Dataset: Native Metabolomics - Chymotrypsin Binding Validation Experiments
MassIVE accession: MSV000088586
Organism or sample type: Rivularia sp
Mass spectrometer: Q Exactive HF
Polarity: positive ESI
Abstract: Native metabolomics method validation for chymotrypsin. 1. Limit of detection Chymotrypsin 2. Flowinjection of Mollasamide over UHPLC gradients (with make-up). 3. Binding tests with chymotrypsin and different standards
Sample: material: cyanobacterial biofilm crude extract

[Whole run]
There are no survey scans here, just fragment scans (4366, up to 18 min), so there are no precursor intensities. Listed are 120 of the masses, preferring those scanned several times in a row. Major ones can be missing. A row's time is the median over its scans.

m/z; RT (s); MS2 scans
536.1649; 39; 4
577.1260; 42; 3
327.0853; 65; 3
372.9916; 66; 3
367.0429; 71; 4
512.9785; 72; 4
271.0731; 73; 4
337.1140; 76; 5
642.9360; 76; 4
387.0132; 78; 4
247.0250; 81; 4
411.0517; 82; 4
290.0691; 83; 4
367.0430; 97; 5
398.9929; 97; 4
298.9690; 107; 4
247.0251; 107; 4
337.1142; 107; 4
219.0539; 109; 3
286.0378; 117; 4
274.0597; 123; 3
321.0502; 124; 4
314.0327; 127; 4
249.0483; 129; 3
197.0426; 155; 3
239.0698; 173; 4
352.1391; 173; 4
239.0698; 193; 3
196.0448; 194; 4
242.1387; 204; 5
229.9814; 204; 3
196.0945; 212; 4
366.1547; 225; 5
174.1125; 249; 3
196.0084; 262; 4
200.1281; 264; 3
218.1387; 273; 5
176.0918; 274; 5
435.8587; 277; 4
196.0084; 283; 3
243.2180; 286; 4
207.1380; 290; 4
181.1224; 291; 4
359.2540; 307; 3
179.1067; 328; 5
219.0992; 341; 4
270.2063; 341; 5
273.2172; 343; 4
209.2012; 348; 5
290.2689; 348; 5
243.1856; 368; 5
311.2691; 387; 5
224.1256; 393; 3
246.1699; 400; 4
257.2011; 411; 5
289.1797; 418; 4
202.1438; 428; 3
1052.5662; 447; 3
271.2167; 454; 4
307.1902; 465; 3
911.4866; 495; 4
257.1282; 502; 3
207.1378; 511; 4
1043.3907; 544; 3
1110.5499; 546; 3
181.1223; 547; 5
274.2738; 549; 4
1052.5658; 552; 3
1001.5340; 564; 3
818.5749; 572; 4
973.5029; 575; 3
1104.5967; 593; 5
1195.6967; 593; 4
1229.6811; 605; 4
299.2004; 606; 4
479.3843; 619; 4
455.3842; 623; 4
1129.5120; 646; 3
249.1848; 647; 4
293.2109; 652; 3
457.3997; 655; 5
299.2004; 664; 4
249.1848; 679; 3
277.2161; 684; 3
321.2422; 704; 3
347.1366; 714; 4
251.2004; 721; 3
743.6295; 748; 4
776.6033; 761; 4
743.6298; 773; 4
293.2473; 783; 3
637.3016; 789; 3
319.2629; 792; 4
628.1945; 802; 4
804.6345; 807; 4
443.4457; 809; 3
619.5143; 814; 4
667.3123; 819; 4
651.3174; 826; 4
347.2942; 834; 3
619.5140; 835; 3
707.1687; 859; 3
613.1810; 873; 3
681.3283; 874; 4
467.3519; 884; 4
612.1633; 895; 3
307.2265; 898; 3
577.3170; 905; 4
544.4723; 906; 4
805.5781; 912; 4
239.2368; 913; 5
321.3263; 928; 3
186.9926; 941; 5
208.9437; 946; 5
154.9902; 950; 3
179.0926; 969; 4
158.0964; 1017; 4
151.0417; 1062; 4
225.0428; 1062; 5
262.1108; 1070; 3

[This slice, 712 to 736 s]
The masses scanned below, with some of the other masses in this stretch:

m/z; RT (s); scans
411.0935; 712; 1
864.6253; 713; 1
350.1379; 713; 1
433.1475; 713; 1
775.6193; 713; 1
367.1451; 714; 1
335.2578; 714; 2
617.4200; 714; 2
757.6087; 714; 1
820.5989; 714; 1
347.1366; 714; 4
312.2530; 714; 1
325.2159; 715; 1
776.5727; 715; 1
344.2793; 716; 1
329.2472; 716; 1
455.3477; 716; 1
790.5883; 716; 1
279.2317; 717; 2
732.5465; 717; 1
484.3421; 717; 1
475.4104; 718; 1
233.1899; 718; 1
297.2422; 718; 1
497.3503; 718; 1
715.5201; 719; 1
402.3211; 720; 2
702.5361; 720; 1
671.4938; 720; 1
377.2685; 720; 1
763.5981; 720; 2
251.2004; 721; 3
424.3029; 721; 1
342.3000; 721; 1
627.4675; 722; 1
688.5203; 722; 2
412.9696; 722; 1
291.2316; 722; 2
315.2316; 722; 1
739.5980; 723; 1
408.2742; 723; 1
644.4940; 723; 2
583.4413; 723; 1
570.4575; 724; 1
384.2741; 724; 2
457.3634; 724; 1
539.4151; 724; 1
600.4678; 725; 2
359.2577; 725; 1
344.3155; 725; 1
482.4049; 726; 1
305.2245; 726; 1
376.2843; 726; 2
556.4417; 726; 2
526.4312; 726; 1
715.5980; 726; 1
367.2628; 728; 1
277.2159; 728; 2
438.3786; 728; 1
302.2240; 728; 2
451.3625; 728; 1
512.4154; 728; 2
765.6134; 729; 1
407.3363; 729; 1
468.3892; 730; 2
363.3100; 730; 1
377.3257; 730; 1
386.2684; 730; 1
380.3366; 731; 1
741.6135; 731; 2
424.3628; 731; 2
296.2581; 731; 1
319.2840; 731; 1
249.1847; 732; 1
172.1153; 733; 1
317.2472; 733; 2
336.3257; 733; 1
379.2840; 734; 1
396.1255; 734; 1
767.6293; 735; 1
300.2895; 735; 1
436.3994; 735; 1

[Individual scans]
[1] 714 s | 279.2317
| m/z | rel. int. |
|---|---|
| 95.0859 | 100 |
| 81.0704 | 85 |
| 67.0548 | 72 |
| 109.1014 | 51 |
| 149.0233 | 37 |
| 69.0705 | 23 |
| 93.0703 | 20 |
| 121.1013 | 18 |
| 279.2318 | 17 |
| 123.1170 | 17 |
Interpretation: Ion formula C18H31O2+; adduct and structure open. (p = 1.00). Class: Fatty Acyls.
Annotated peaks:
67.0548 C5H7+
69.0705 C5H9+
81.0704 C6H9+
93.0703 C7H9+
95.0859 C7H11+
109.1014 C8H13+
121.1013 C9H13+
123.1170 C9H15+
279.2318 precursor

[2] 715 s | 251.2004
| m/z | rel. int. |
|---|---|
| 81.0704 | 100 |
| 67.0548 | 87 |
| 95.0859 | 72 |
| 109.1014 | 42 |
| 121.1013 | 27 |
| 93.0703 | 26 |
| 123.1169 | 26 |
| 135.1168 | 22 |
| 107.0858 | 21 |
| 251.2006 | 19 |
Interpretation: Ion formula C16H27O2+; adduct and structure open. (p = 1.00).
Annotated peaks:
67.0548 C5H7+
81.0704 C6H9+
93.0703 C7H9+
95.0859 C7H11+
107.0858 C8H11+
109.1014 C8H13+
121.1013 C9H13+
123.1169 C9H15+
135.1168 C10H15+
251.2006 precursor

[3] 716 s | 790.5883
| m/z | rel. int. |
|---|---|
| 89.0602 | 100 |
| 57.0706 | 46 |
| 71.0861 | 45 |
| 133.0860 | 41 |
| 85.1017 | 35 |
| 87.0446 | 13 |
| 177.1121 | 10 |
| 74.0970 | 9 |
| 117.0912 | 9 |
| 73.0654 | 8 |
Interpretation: C39H84NO14+; most likely C39H80O14 as [M+NH4]+. No structure assigned. (p = 0.89).
Annotated peaks:
57.0706 C4H9+
71.0861 C5H11+
73.0654 C4H9O+
85.1017 C6H13+
87.0446 C4H7O2+
89.0602 C4H9O2+
117.0912 C6H13O2+
133.0860 C6H13O3+
177.1121 C8H17O4+
Ranked candidates for C39H80O14 [M+NH4]+:
CCCCCCCCCCCCCOCCOCCOCCOCCOCCOCCOCCOCCOCCOCCOCCOCCOCCO: 0.26
CC(C)CCCCCCCCCCOCCOCCOCCOCCOCCOCCOCCOCCOCCOCCOCCOCCOCCO: 0.05
none of these: 0.69

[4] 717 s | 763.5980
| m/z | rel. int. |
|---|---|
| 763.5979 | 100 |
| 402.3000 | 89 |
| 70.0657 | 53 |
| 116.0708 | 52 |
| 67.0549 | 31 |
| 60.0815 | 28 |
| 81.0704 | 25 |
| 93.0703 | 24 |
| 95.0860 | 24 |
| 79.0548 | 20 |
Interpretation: By mass alone: 116.0708 C5H10NO2+, 95.0860 C7H11+, 93.0703 C7H9+, 81.0704 C6H9+, 79.0548 C6H7+, 70.0657 C4H8N+, 67.0549 C5H7+. Commonly read as 70.0657 (proline immonium), though other structures fit.

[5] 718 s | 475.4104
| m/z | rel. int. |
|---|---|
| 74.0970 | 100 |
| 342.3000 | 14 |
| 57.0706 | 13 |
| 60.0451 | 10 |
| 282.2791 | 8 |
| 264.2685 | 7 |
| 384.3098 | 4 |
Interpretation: By mass alone: 74.0970 C4H12N+. Formula candidates: C26H55N2O5+, score 0.12.

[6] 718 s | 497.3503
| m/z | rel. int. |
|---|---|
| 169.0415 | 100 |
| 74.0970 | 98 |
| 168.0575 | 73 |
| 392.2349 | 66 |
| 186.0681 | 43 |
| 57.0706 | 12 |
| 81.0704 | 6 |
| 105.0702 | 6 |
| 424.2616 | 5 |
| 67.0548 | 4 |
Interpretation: By mass alone: 105.0702 C8H9+, 81.0704 C6H9+, 74.0970 C4H12N+.

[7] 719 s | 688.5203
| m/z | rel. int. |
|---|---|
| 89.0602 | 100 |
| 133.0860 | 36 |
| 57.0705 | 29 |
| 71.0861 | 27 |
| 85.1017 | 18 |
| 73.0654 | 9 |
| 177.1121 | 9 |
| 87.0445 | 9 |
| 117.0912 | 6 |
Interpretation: Tentatively CCCCCCCCCCCCOCCOCCOCCOCCOCCOCCOCCOCCOCCOCCOCCO or a related isomer (C34H70O12, [M+NH4]+). (p = 0.57). Class: Organooxygen compounds.
Annotated peaks:
57.0705 C4H9+
71.0861 C5H11+
73.0654 C4H9O+
85.1017 C6H13+
87.0445 C4H7O2+
89.0602 C4H9O2+
117.0912 C6H13O2+
133.0860 C6H13O3+
177.1121 C8H17O4+

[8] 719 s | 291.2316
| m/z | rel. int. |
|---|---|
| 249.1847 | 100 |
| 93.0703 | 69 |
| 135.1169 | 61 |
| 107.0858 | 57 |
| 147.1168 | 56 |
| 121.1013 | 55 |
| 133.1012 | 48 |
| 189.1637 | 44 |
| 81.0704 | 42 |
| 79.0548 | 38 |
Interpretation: Ion formula C19H31O2+; adduct and structure open. (p = 0.99).
Annotated peaks:
79.0548 C6H7+
81.0704 C6H9+
93.0703 C7H9+
107.0858 C8H11+
121.1013 C9H13+
133.1012 C10H13+
135.1169 C10H15+
147.1168 C11H15+
189.1637 C14H21+
249.1847 C16H25O2+ (C3H6 lost)

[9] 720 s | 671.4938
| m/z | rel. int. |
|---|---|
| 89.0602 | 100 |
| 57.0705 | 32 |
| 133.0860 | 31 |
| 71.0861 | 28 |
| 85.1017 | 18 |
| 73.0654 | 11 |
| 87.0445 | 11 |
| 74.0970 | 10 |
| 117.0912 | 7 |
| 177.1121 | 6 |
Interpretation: Elutes with scan 7, and together they fit one molecule, C34H70O12, as [M+NH4]+ there and [M+H]+ here. Tentatively CCCCCCCCCCCCOCCOCCOCCOCCOCCOCCOCCOCCOCCOCCOCCO or a related isomer (C34H70O12, [M+H]+). (p = 0.53). Class: Organooxygen compounds.
Annotated peaks:
57.0705 C4H9+
71.0861 C5H11+
73.0654 C4H9O+
85.1017 C6H13+
87.0445 C4H7O2+
89.0602 C4H9O2+
117.0912 C6H13O2+
133.0860 C6H13O3+
177.1121 C8H17O4+

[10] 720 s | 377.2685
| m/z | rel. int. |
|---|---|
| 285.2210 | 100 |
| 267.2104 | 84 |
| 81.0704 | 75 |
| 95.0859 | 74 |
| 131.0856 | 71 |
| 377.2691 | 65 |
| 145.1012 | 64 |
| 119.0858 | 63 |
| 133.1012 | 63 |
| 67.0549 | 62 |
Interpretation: Ion formula C23H37O4+; adduct and structure open. (p = 1.00).
Annotated peaks:
67.0549 C5H7+
81.0704 C6H9+
95.0859 C7H11+
119.0858 C9H11+
131.0856 C10H11+
133.1012 C10H13+
145.1012 C11H13+
267.2104 C20H27+
377.2691 precursor

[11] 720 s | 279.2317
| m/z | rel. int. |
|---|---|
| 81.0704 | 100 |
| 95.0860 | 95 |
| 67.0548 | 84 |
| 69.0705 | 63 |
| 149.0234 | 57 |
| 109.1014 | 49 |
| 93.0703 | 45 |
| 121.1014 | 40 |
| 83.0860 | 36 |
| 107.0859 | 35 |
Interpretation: Ion formula C18H31O2+; adduct and structure open. (p = 1.00). Class: Fatty Acyls.
Annotated peaks:
67.0548 C5H7+
69.0705 C5H9+
81.0704 C6H9+
83.0860 C6H11+
93.0703 C7H9+
95.0860 C7H11+
107.0859 C8H11+
109.1014 C8H13+
121.1014 C9H13+

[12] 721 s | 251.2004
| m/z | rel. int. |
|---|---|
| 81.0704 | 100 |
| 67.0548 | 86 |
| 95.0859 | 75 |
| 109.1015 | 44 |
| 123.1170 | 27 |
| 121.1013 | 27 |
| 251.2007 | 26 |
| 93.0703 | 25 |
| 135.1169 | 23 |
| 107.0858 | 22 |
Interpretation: Ion formula C16H27O2+; adduct and structure open. (p = 1.00).
Annotated peaks:
67.0548 C5H7+
81.0704 C6H9+
93.0703 C7H9+
95.0859 C7H11+
107.0858 C8H11+
109.1015 C8H13+
121.1013 C9H13+
123.1170 C9H15+
135.1169 C10H15+
251.2007 precursor

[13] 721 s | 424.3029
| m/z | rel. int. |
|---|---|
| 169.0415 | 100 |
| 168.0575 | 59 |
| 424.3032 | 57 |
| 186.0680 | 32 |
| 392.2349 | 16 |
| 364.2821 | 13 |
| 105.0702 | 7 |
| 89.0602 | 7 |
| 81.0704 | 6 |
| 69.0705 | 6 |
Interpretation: Ion formula C22H43NNaO5+; adduct and structure open. This ion alone may not settle the call.

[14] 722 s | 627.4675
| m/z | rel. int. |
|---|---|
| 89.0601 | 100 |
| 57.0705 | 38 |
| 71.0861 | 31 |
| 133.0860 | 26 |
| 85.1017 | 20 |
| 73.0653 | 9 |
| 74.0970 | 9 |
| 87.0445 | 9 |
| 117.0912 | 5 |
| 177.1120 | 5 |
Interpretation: Tentatively CCCCCCCCCCCCOCCOCCOCCOCCOCCOCCOCCOCCOCCOCCO or a related isomer (C32H66O11, [M+H]+). (p = 0.51). Class: Organooxygen compounds.
Annotated peaks:
57.0705 C4H9+
71.0861 C5H11+
73.0653 C4H9O+
85.1017 C6H13+
87.0445 C4H7O2+
89.0601 C4H9O2+
117.0912 C6H13O2+
133.0860 C6H13O3+
177.1120 C8H17O4+

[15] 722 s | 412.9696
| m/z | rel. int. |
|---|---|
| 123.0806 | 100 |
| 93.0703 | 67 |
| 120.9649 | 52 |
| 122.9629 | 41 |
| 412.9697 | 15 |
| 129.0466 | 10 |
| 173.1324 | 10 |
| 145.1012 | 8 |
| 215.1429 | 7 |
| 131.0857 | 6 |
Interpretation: By mass alone: 145.1012 C11H13+, 131.0857 C10H11+, 123.0806 C8H11O+, 93.0703 C7H9+.

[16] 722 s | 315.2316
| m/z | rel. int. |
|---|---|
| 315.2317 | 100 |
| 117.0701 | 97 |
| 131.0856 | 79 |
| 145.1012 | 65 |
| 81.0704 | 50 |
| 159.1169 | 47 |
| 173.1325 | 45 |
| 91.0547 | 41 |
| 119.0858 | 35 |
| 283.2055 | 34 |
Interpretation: A weak lead: FA 20:5;O methyl ester, C21H32O3, [M+H-H2O]+. (p = 0.84).
Annotated peaks:
81.0704 C6H9+
91.0547 C7H7+
117.0701 C9H9+
119.0858 C9H11+
131.0856 C10H11+
145.1012 C11H13+
159.1169 C12H15+
173.1325 C13H17+
283.2055 C20H27O+ (CH4O lost)
315.2317 precursor

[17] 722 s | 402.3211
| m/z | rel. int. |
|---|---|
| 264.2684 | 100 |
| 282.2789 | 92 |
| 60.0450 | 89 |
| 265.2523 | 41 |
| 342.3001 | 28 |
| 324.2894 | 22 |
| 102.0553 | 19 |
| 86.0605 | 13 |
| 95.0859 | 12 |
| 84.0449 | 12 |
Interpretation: Tentatively CCCCCCCCCCCCCCC(OC(C)=O)C(O)C(CO)NC(C)=O or a related isomer (C22H43NO5, [M+H]+). (p = 0.51).
Annotated peaks:
60.0450 C2H6NO+
84.0449 C4H6NO+
86.0605 C4H8NO+
95.0859 C7H11+
102.0553 C4H8NO2+
264.2684 C18H34N+
265.2523 C18H33O+
282.2789 C18H36NO+
Ranked candidates for C22H43NO5 [M+H]+:
CCCCCCCCCCCCCCC(OC(C)=O)C(O)C(CO)NC(C)=O: 0.17
CCCCCCCCCCCCCCC(O)C(OC(C)=O)C(CO)NC(C)=O: 0.10
[(2R,3S,4R)-2-acetamido-3,4-dihydroxyoctadecyl] acetate, CCCCCCCCCCCCCCC(O)C(O)C(COC(C)=O)NC(C)=O: 0.08
none of these: 0.65

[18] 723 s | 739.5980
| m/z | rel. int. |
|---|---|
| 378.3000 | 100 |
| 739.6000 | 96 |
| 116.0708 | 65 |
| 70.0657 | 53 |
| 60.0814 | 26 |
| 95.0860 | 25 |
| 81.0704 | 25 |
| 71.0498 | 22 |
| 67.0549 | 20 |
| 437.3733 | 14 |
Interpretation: By mass alone: 116.0708 C5H10NO2+, 95.0860 C7H11+, 81.0704 C6H9+, 71.0498 C4H7O+, 70.0657 C4H8N+, 67.0549 C5H7+. Commonly read as 70.0657 (proline immonium), though other structures fit.

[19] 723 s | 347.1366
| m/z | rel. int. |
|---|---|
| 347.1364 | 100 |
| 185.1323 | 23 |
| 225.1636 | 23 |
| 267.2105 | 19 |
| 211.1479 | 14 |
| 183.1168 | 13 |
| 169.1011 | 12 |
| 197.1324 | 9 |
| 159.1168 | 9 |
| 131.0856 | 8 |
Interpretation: By mass alone: 159.1168 C12H15+, 131.0856 C10H11+.

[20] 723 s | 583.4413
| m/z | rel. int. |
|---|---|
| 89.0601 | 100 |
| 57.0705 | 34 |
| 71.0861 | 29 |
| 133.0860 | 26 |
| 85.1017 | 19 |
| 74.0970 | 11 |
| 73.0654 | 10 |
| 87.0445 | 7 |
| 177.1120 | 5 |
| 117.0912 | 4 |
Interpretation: Likely Polidocanol, CCCCCCCCCCCCOCCOCCOCCOCCOCCOCCOCCOCCOCCO or a close isomer (C30H62O10, [M+H]+). (p = 0.87). Class: Organooxygen compounds.
Annotated peaks:
57.0705 C4H9+
71.0861 C5H11+
73.0654 C4H9O+
85.1017 C6H13+
87.0445 C4H7O2+
89.0601 C4H9O2+
117.0912 C6H13O2+
133.0860 C6H13O3+
177.1120 C8H17O4+

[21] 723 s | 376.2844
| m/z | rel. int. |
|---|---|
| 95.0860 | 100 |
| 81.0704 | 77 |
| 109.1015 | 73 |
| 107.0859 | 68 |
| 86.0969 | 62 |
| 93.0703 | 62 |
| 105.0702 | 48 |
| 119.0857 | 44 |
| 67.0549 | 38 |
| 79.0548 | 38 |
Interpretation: C23H38NO3+; most likely C23H37NO3 as [M+H]+. No structure assigned. (p = 0.84). Class: Carboxylic acids and derivatives.
Annotated peaks:
67.0549 C5H7+
79.0548 C6H7+
81.0704 C6H9+
86.0969 C5H12N+
93.0703 C7H9+
95.0860 C7H11+
105.0702 C8H9+
107.0859 C8H11+
109.1015 C8H13+
119.0857 C9H11+

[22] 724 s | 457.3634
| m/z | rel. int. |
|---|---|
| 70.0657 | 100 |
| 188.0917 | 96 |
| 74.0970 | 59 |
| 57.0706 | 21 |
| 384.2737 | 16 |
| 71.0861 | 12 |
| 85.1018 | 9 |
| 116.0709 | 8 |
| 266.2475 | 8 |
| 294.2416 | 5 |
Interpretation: Formula candidates: C25H49N2O5+, score 0.70. If right, neutral C25H48N2O5, [M+H]+. Assuming C25H49N2O5+: fragment formulas: 266.2475 C17H32NO+, 188.0917 C8H14NO4+, 116.0709 C5H10NO2+, 85.1018 C6H13+, 74.0970 C4H12N+, 71.0861 C5H11+, 70.0657 C4H8N+, 57.0706 C4H9+.

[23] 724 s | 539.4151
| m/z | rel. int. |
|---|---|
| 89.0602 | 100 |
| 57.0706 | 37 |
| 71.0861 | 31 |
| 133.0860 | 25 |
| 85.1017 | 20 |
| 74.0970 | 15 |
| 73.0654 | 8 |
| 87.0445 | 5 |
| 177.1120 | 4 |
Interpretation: Likely Octaethylene glycol monododecyl ether, CCCCCCCCCCCCOCCOCCOCCOCCOCCOCCOCCOCCO or a close isomer (C28H58O9, [M+H]+). (p = 0.72). Class: Organooxygen compounds.
Annotated peaks:
57.0706 C4H9+
71.0861 C5H11+
73.0654 C4H9O+
85.1017 C6H13+
87.0445 C4H7O2+
89.0602 C4H9O2+
133.0860 C6H13O3+
177.1120 C8H17O4+

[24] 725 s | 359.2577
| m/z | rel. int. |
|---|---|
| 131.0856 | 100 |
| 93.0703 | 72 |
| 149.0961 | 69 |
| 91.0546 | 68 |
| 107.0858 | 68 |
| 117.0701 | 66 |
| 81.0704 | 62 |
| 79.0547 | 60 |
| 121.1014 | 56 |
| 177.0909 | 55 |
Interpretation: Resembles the [M+H]+ spectrum of 9-hydroxy-1,4a-dimethyl-7-propan-2-yl-2,3,4,9,10,10a-hexahydrophenanthrene-1-carboxylic acid (CC(C)c1ccc2c(c1)C(O)CC1C(C)(C(=O)O)CCCC21C, m/z 317.2111); the precursor differs by +C3H6. Likely C23H34O3, observed as [M+H]+. The formula is firmer than the structure.
Annotated peaks:
79.0547 C6H7+
81.0704 C6H9+
91.0546 C7H7+
93.0703 C7H9+
107.0858 C8H11+
117.0701 C9H9+
121.1014 C9H13+
131.0856 C10H11+
149.0961 C10H13O+

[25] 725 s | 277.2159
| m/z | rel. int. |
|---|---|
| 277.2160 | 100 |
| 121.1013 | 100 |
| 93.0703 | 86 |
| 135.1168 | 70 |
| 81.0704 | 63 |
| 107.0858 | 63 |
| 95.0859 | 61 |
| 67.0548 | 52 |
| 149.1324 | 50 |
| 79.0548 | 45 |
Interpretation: Ion formula C18H29O2+; adduct and structure open. (p = 1.00).
Annotated peaks:
67.0548 C5H7+
79.0548 C6H7+
81.0704 C6H9+
93.0703 C7H9+
95.0859 C7H11+
107.0858 C8H11+
121.1013 C9H13+
135.1168 C10H15+
149.1324 C11H17+
277.2160 precursor

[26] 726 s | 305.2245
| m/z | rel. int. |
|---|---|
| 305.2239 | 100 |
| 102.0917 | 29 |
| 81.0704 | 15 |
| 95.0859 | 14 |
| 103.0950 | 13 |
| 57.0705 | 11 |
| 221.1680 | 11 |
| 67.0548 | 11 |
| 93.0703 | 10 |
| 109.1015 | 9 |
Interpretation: By mass alone: 109.1015 C8H13+, 102.0917 C5H12NO+, 95.0859 C7H11+, 93.0703 C7H9+, 81.0704 C6H9+, 67.0548 C5H7+.

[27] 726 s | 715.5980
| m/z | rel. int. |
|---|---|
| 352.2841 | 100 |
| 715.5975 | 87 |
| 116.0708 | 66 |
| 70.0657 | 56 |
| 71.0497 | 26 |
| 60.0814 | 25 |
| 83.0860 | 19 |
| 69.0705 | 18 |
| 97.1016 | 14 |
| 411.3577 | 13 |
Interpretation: By mass alone: 116.0708 C5H10NO2+, 97.1016 C7H13+, 83.0860 C6H11+, 71.0497 C4H7O+, 70.0657 C4H8N+, 69.0705 C5H9+. Commonly read as 70.0657 (proline immonium), though other structures fit.

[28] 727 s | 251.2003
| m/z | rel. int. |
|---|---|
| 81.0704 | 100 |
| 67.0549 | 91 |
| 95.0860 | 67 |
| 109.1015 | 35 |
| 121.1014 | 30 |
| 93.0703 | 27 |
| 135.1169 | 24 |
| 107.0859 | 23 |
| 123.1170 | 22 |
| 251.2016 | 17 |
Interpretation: Ion formula C16H27O2+; adduct and structure open. (p = 1.00). Class: Fatty Acyls.
Annotated peaks:
67.0549 C5H7+
81.0704 C6H9+
93.0703 C7H9+
95.0860 C7H11+
107.0859 C8H11+
109.1015 C8H13+
121.1014 C9H13+
123.1170 C9H15+
135.1169 C10H15+
251.2016 precursor

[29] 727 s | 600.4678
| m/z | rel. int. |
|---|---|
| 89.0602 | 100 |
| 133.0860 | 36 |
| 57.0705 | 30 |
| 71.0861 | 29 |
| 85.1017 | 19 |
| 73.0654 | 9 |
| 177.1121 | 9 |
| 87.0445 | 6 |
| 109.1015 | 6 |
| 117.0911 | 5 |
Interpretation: Appears at about the same time as scan 20, and the two masses fit one molecule, C30H62O10, as [M+H]+ there and [M+NH4]+ here. Neutral formula C30H62O10 ([M+NH4]+); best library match Polidocanol, SMILES C(COCCOCCOCCCCCCCCCCCC)OCCOCCOCCOCCOCCOCCO. Chain isomers are possible. Belongs to Organic oxygen compounds > Organooxygen compounds.
Annotated peaks:
57.0705 C4H9+
71.0861 C5H11+
73.0654 C4H9O+
85.1017 C6H13+
87.0445 C4H7O2+
89.0602 C4H9O2+
117.0911 C6H13O2+
133.0860 C6H13O3+
177.1121 C8H17O4+

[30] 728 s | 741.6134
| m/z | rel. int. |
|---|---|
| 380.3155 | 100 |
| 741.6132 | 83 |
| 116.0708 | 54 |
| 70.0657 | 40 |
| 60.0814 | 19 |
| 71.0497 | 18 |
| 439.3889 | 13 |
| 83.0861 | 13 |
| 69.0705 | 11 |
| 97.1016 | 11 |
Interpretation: By mass alone: 116.0708 C5H10NO2+, 97.1016 C7H13+, 83.0861 C6H11+, 71.0497 C4H7O+, 70.0657 C4H8N+, 69.0705 C5H9+. Commonly read as 70.0657 (proline immonium), though other structures fit.

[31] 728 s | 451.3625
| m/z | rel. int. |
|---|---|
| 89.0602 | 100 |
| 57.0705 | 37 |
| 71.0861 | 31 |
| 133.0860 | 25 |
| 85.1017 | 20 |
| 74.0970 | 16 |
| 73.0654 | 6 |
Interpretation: Tentatively Hexaethylene glycol monododecyl ether, CCCCCCCCCCCCOCCOCCOCCOCCOCCOCCO or a related isomer (C24H50O7, [M+H]+). (p = 0.56). Class: Organooxygen compounds.
Annotated peaks:
57.0705 C4H9+
71.0861 C5H11+
73.0654 C4H9O+
85.1017 C6H13+

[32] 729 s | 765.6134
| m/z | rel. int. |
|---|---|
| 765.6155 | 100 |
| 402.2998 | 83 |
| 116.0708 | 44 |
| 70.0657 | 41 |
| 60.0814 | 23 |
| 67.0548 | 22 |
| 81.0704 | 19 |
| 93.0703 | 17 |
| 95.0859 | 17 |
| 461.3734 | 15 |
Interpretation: By mass alone: 116.0708 C5H10NO2+, 95.0859 C7H11+, 93.0703 C7H9+, 81.0704 C6H9+, 70.0657 C4H8N+, 67.0548 C5H7+. Commonly read as 70.0657 (proline immonium), though other structures fit.

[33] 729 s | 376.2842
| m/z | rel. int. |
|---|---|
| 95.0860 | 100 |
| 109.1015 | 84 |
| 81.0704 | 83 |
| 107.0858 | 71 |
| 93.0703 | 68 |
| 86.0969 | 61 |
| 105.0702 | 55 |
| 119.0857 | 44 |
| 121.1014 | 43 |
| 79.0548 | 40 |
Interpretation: Appears at about the same time as scan 24, and together they fit one molecule, C23H34O3, as [M+H]+ there and [M+NH4]+ here. The ion is then C23H38NO3+.
Annotated peaks:
79.0548 C6H7+
81.0704 C6H9+
86.0969 C5H12N+
93.0703 C7H9+
95.0860 C7H11+
105.0702 C8H9+
107.0858 C8H11+
109.1015 C8H13+
119.0857 C9H11+
121.1014 C9H13+

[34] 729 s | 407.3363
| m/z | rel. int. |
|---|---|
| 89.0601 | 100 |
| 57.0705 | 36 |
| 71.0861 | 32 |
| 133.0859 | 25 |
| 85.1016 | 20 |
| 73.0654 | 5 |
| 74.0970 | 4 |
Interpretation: Putatively Laureth-5 (C22H46O6, [M+H]+): CCCCCCCCCCCCOCCOCCOCCOCCOCCO Chain isomers are possible. Class: Organic oxygen compounds > Organooxygen compounds.
Annotated peaks:
57.0705 C4H9+
71.0861 C5H11+
73.0654 C4H9O+
85.1016 C6H13+

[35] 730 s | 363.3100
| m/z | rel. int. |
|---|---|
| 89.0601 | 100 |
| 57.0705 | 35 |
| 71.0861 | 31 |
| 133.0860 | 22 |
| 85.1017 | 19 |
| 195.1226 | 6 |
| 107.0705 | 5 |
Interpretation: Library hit: 3,6,9,12-Tetraoxatetracosan-1-ol; C20H42O5; [M+H]+; C(COCCO)OCCOCCOCCCCCCCCCCCC. Chain, branch and double-bond positions are not determined.
Annotated peaks:
57.0705 C4H9+
71.0861 C5H11+
85.1017 C6H13+
107.0705 C4H11O3+
195.1226 C8H19O5+

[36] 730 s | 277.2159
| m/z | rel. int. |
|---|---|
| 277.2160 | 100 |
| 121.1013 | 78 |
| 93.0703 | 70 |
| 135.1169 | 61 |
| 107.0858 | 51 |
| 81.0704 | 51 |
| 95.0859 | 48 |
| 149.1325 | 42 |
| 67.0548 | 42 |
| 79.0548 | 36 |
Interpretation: Ion formula C18H29O2+; adduct and structure open. (p = 1.00).
Annotated peaks:
67.0548 C5H7+
79.0548 C6H7+
81.0704 C6H9+
93.0703 C7H9+
95.0859 C7H11+
107.0858 C8H11+
121.1013 C9H13+
135.1169 C10H15+
149.1325 C11H17+
277.2160 precursor

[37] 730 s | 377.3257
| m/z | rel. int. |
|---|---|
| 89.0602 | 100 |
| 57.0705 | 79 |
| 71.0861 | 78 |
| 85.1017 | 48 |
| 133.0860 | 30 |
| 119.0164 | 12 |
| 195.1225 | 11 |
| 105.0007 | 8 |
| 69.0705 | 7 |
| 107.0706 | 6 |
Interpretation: Tentatively 2-[2-[2-(2-tridecoxyethoxy)ethoxy]ethoxy]ethanol, CCCCCCCCCCCCCOCCOCCOCCOCCO or a related isomer (C21H44O5, [M+H]+). (p = 0.57).
Annotated peaks:
57.0705 C4H9+
69.0705 C5H9+
71.0861 C5H11+
85.1017 C6H13+
107.0706 C4H11O3+
195.1225 C8H19O5+

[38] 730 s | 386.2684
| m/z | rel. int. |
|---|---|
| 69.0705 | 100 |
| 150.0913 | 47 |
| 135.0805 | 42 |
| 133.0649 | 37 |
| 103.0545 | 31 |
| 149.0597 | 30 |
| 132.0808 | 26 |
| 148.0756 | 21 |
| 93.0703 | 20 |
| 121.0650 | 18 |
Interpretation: Ion formula C24H36NO3+; adduct and structure open. (p = 0.99).
Annotated peaks:
69.0705 C5H9+
93.0703 C7H9+
103.0545 C8H7+
121.0650 C8H9O+
132.0808 C9H10N+
133.0649 C9H9O+
135.0805 C9H11O+
148.0756 C9H10NO+
149.0597 C9H9O2+
150.0913 C9H12NO+

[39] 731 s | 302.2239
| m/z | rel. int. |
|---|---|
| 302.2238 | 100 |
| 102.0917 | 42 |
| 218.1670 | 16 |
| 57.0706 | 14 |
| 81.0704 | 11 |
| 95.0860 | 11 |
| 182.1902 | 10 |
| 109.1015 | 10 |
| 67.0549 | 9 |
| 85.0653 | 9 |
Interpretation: By mass alone: 109.1015 C8H13+, 102.0917 C5H12NO+, 95.0860 C7H11+, 85.0653 C5H9O+, 81.0704 C6H9+, 67.0549 C5H7+.

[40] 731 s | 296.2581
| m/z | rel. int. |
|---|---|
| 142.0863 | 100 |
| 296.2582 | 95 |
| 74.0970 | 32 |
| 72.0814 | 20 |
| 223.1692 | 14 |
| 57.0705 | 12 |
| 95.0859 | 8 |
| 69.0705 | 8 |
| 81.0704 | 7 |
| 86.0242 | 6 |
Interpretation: Ion formula C18H34NO2+; adduct and structure open. (p = 1.00).
Annotated peaks:
57.0705 C4H9+
69.0705 C5H9+
72.0814 C4H10N+
74.0970 C4H12N+
81.0704 C6H9+
86.0242 C3H4NO2+
95.0859 C7H11+
142.0863 C7H12NO2+
223.1692 C14H23O2+ (C4H11N lost)
296.2582 precursor

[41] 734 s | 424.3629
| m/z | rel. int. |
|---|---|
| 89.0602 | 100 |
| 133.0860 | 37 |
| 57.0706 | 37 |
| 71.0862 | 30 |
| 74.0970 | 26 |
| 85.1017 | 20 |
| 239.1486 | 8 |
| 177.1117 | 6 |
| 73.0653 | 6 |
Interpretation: Elutes with scan 34, and the two masses fit one molecule, C22H46O6, as [M+H]+ there and [M+NH4]+ here. The ion is then C22H50NO6+.
Annotated peaks:
57.0706 C4H9+
71.0862 C5H11+
73.0653 C4H9O+
85.1017 C6H13+
239.1486 C10H23O6+

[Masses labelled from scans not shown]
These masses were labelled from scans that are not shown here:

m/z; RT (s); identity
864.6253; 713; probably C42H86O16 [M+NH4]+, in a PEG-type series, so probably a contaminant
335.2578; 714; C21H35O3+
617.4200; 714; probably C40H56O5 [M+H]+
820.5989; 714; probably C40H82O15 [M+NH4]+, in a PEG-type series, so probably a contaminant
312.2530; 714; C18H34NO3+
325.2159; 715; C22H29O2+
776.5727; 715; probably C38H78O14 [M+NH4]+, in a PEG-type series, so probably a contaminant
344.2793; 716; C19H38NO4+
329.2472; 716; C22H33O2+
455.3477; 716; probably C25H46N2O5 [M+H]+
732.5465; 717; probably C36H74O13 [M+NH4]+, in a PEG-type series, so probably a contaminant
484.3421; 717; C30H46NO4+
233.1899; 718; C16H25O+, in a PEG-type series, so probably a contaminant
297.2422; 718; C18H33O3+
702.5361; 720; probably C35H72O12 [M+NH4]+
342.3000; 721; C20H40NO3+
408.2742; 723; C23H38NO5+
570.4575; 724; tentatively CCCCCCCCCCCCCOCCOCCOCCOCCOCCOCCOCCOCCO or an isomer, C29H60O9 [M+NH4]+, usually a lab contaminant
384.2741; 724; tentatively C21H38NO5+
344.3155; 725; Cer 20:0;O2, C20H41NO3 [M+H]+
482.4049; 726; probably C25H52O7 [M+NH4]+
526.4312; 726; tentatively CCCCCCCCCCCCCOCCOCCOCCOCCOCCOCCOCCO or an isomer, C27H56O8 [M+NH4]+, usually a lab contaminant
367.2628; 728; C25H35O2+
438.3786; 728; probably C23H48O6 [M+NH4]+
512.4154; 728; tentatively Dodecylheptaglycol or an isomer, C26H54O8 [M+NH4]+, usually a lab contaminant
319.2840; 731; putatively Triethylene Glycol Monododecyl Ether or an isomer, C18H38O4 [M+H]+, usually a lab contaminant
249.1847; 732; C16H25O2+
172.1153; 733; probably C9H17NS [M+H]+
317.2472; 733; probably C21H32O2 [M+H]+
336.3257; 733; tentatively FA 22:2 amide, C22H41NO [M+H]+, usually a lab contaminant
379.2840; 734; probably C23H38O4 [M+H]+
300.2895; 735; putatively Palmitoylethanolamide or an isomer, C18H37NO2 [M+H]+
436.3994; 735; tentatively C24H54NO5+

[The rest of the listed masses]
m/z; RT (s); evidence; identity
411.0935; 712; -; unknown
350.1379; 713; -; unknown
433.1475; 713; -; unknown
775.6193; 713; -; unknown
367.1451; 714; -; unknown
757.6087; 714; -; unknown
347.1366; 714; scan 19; unknown
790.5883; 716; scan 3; probably C39H80O14 [M+NH4]+
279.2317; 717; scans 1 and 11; C18H31O2+
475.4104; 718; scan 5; unknown
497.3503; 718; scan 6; unknown
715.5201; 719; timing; probably [M+H]+ of the molecule that gives 732.5465 (C36H74O13), in a PEG-type series, so probably a contaminant
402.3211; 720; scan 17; tentatively CCCCCCCCCCCCCCC(OC(C)=O)C(O)C(CO)NC(C)=O or an isomer, C22H43NO5 [M+H]+
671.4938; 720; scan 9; tentatively CCCCCCCCCCCCOCCOCCOCCOCCOCCOCCOCCOCCOCCOCCOCCO or an isomer, C34H70O12 [M+H]+, usually a lab contaminant
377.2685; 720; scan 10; C23H37O4+
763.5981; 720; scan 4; unknown
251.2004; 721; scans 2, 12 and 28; C16H27O2+
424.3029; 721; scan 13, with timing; probably [M+Na]+ of the molecule that gives 402.3211 (tentatively CCCCCCCCCCCCCCC(OC(C)=O)C(O)C(CO)NC(C)=O or an isomer)
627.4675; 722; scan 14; tentatively CCCCCCCCCCCCOCCOCCOCCOCCOCCOCCOCCOCCOCCOCCO or an isomer, C32H66O11 [M+H]+, usually a lab contaminant
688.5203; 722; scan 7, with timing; probably [M+NH4]+ of the molecule that gives 671.4938 (C34H70O12), usually a lab contaminant
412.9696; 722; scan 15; unknown
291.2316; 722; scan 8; C19H31O2+
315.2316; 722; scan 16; tentatively FA 20:5;O methyl ester, C21H32O3 [M+H-H2O]+
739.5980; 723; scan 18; unknown
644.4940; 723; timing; probably [M+NH4]+ of the molecule that gives 627.4675 (tentatively CCCCCCCCCCCCOCCOCCOCCOCCOCCOCCOCCOCCOCCOCCO or an isomer), usually a lab contaminant
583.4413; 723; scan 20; likely Polidocanol or an isomer, C30H62O10 [M+H]+, usually a lab contaminant
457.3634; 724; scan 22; unknown
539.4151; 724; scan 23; likely Octaethylene glycol monododecyl ether or an isomer, C28H58O9 [M+H]+, usually a lab contaminant
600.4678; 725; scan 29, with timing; probably [M+NH4]+ of the molecule that gives 583.4413 (likely Polidocanol or an isomer), usually a lab contaminant
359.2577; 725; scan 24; probably C23H34O3 [M+H]+
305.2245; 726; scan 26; unknown
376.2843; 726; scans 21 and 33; probably C23H37NO3 [M+H]+
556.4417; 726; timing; probably [M+NH4]+ of the molecule that gives 539.4151 (likely Octaethylene glycol monododecyl ether or an isomer), usually a lab contaminant
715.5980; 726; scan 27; unknown
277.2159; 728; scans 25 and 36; C18H29O2+, in a PEG-type series, so probably a contaminant
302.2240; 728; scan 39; unknown
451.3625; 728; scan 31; tentatively Hexaethylene glycol monododecyl ether or an isomer, C24H50O7 [M+H]+, usually a lab contaminant
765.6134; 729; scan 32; unknown
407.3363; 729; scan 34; putatively Laureth-5 or an isomer, C22H46O6 [M+H]+, usually a lab contaminant
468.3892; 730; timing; probably [M+NH4]+ of the molecule that gives 451.3625 (tentatively Hexaethylene glycol monododecyl ether or an isomer), usually a lab contaminant
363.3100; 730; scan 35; putatively 3,6,9,12-Tetraoxatetracosan-1-ol or an isomer, C20H42O5 [M+H]+, usually a lab contaminant
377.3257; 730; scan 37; tentatively 2-[2-[2-(2-tridecoxyethoxy)ethoxy]ethoxy]ethanol or an isomer, C21H44O5 [M+H]+, usually a lab contaminant
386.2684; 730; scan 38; C24H36NO3+
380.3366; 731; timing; probably [M+NH4]+ of the molecule that gives 363.3100 (putatively 3,6,9,12-Tetraoxatetracosan-1-ol or an isomer), usually a lab contaminant
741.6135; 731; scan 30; unknown
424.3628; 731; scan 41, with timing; probably [M+NH4]+ of the molecule that gives 407.3363 (putatively Laureth-5 or an isomer), usually a lab contaminant
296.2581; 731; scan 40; C18H34NO2+
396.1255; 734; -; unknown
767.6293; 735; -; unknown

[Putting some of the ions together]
- At 717 s, 2 masses probably come from one molecule, C36H74O13, in a PEG-type series, so probably a contaminant: 732.5465 [M+NH4]+ and 715.5201 [M+H]+.
- At 720 s, 2 masses probably come from one molecule, tentatively CCCCCCCCCCCCCCC(OC(C)=O)C(O)C(CO)NC(C)=O or an isomer (C22H43NO5): 402.3211 [M+H]+ and 424.3029 [M+Na]+.
- At 720 s, 2 masses probably come from one molecule, tentatively CCCCCCCCCCCCOCCOCCOCCOCCOCCOCCOCCOCCOCCOCCOCCO or an isomer (C34H70O12), usually a lab contaminant: 671.4938 [M+H]+ and 688.5203 [M+NH4]+.
- At 722 s, 2 masses probably come from one molecule, tentatively CCCCCCCCCCCCOCCOCCOCCOCCOCCOCCOCCOCCOCCOCCO or an isomer (C32H66O11), usually a lab contaminant: 627.4675 [M+H]+ and 644.4940 [M+NH4]+.
- At 723 s, 2 masses probably come from one molecule, likely Polidocanol or an isomer (C30H62O10), usually a lab contaminant: 583.4413 [M+H]+ and 600.4678 [M+NH4]+.
- At 724 s, 2 masses probably come from one molecule, likely Octaethylene glycol monododecyl ether or an isomer (C28H58O9), usually a lab contaminant: 539.4151 [M+H]+ and 556.4417 [M+NH4]+.
- At 728 s, 2 masses probably come from one molecule, tentatively Hexaethylene glycol monododecyl ether or an isomer (C24H50O7), usually a lab contaminant: 451.3625 [M+H]+ and 468.3892 [M+NH4]+.
- At 729 s, 2 masses probably come from one molecule, putatively Laureth-5 or an isomer (C22H46O6), usually a lab contaminant: 407.3363 [M+H]+ and 424.3628 [M+NH4]+.
- At 730 s, 2 masses probably come from one molecule, putatively 3,6,9,12-Tetraoxatetracosan-1-ol or an isomer (C20H42O5), usually a lab contaminant: 363.3100 [M+H]+ and 380.3366 [M+NH4]+.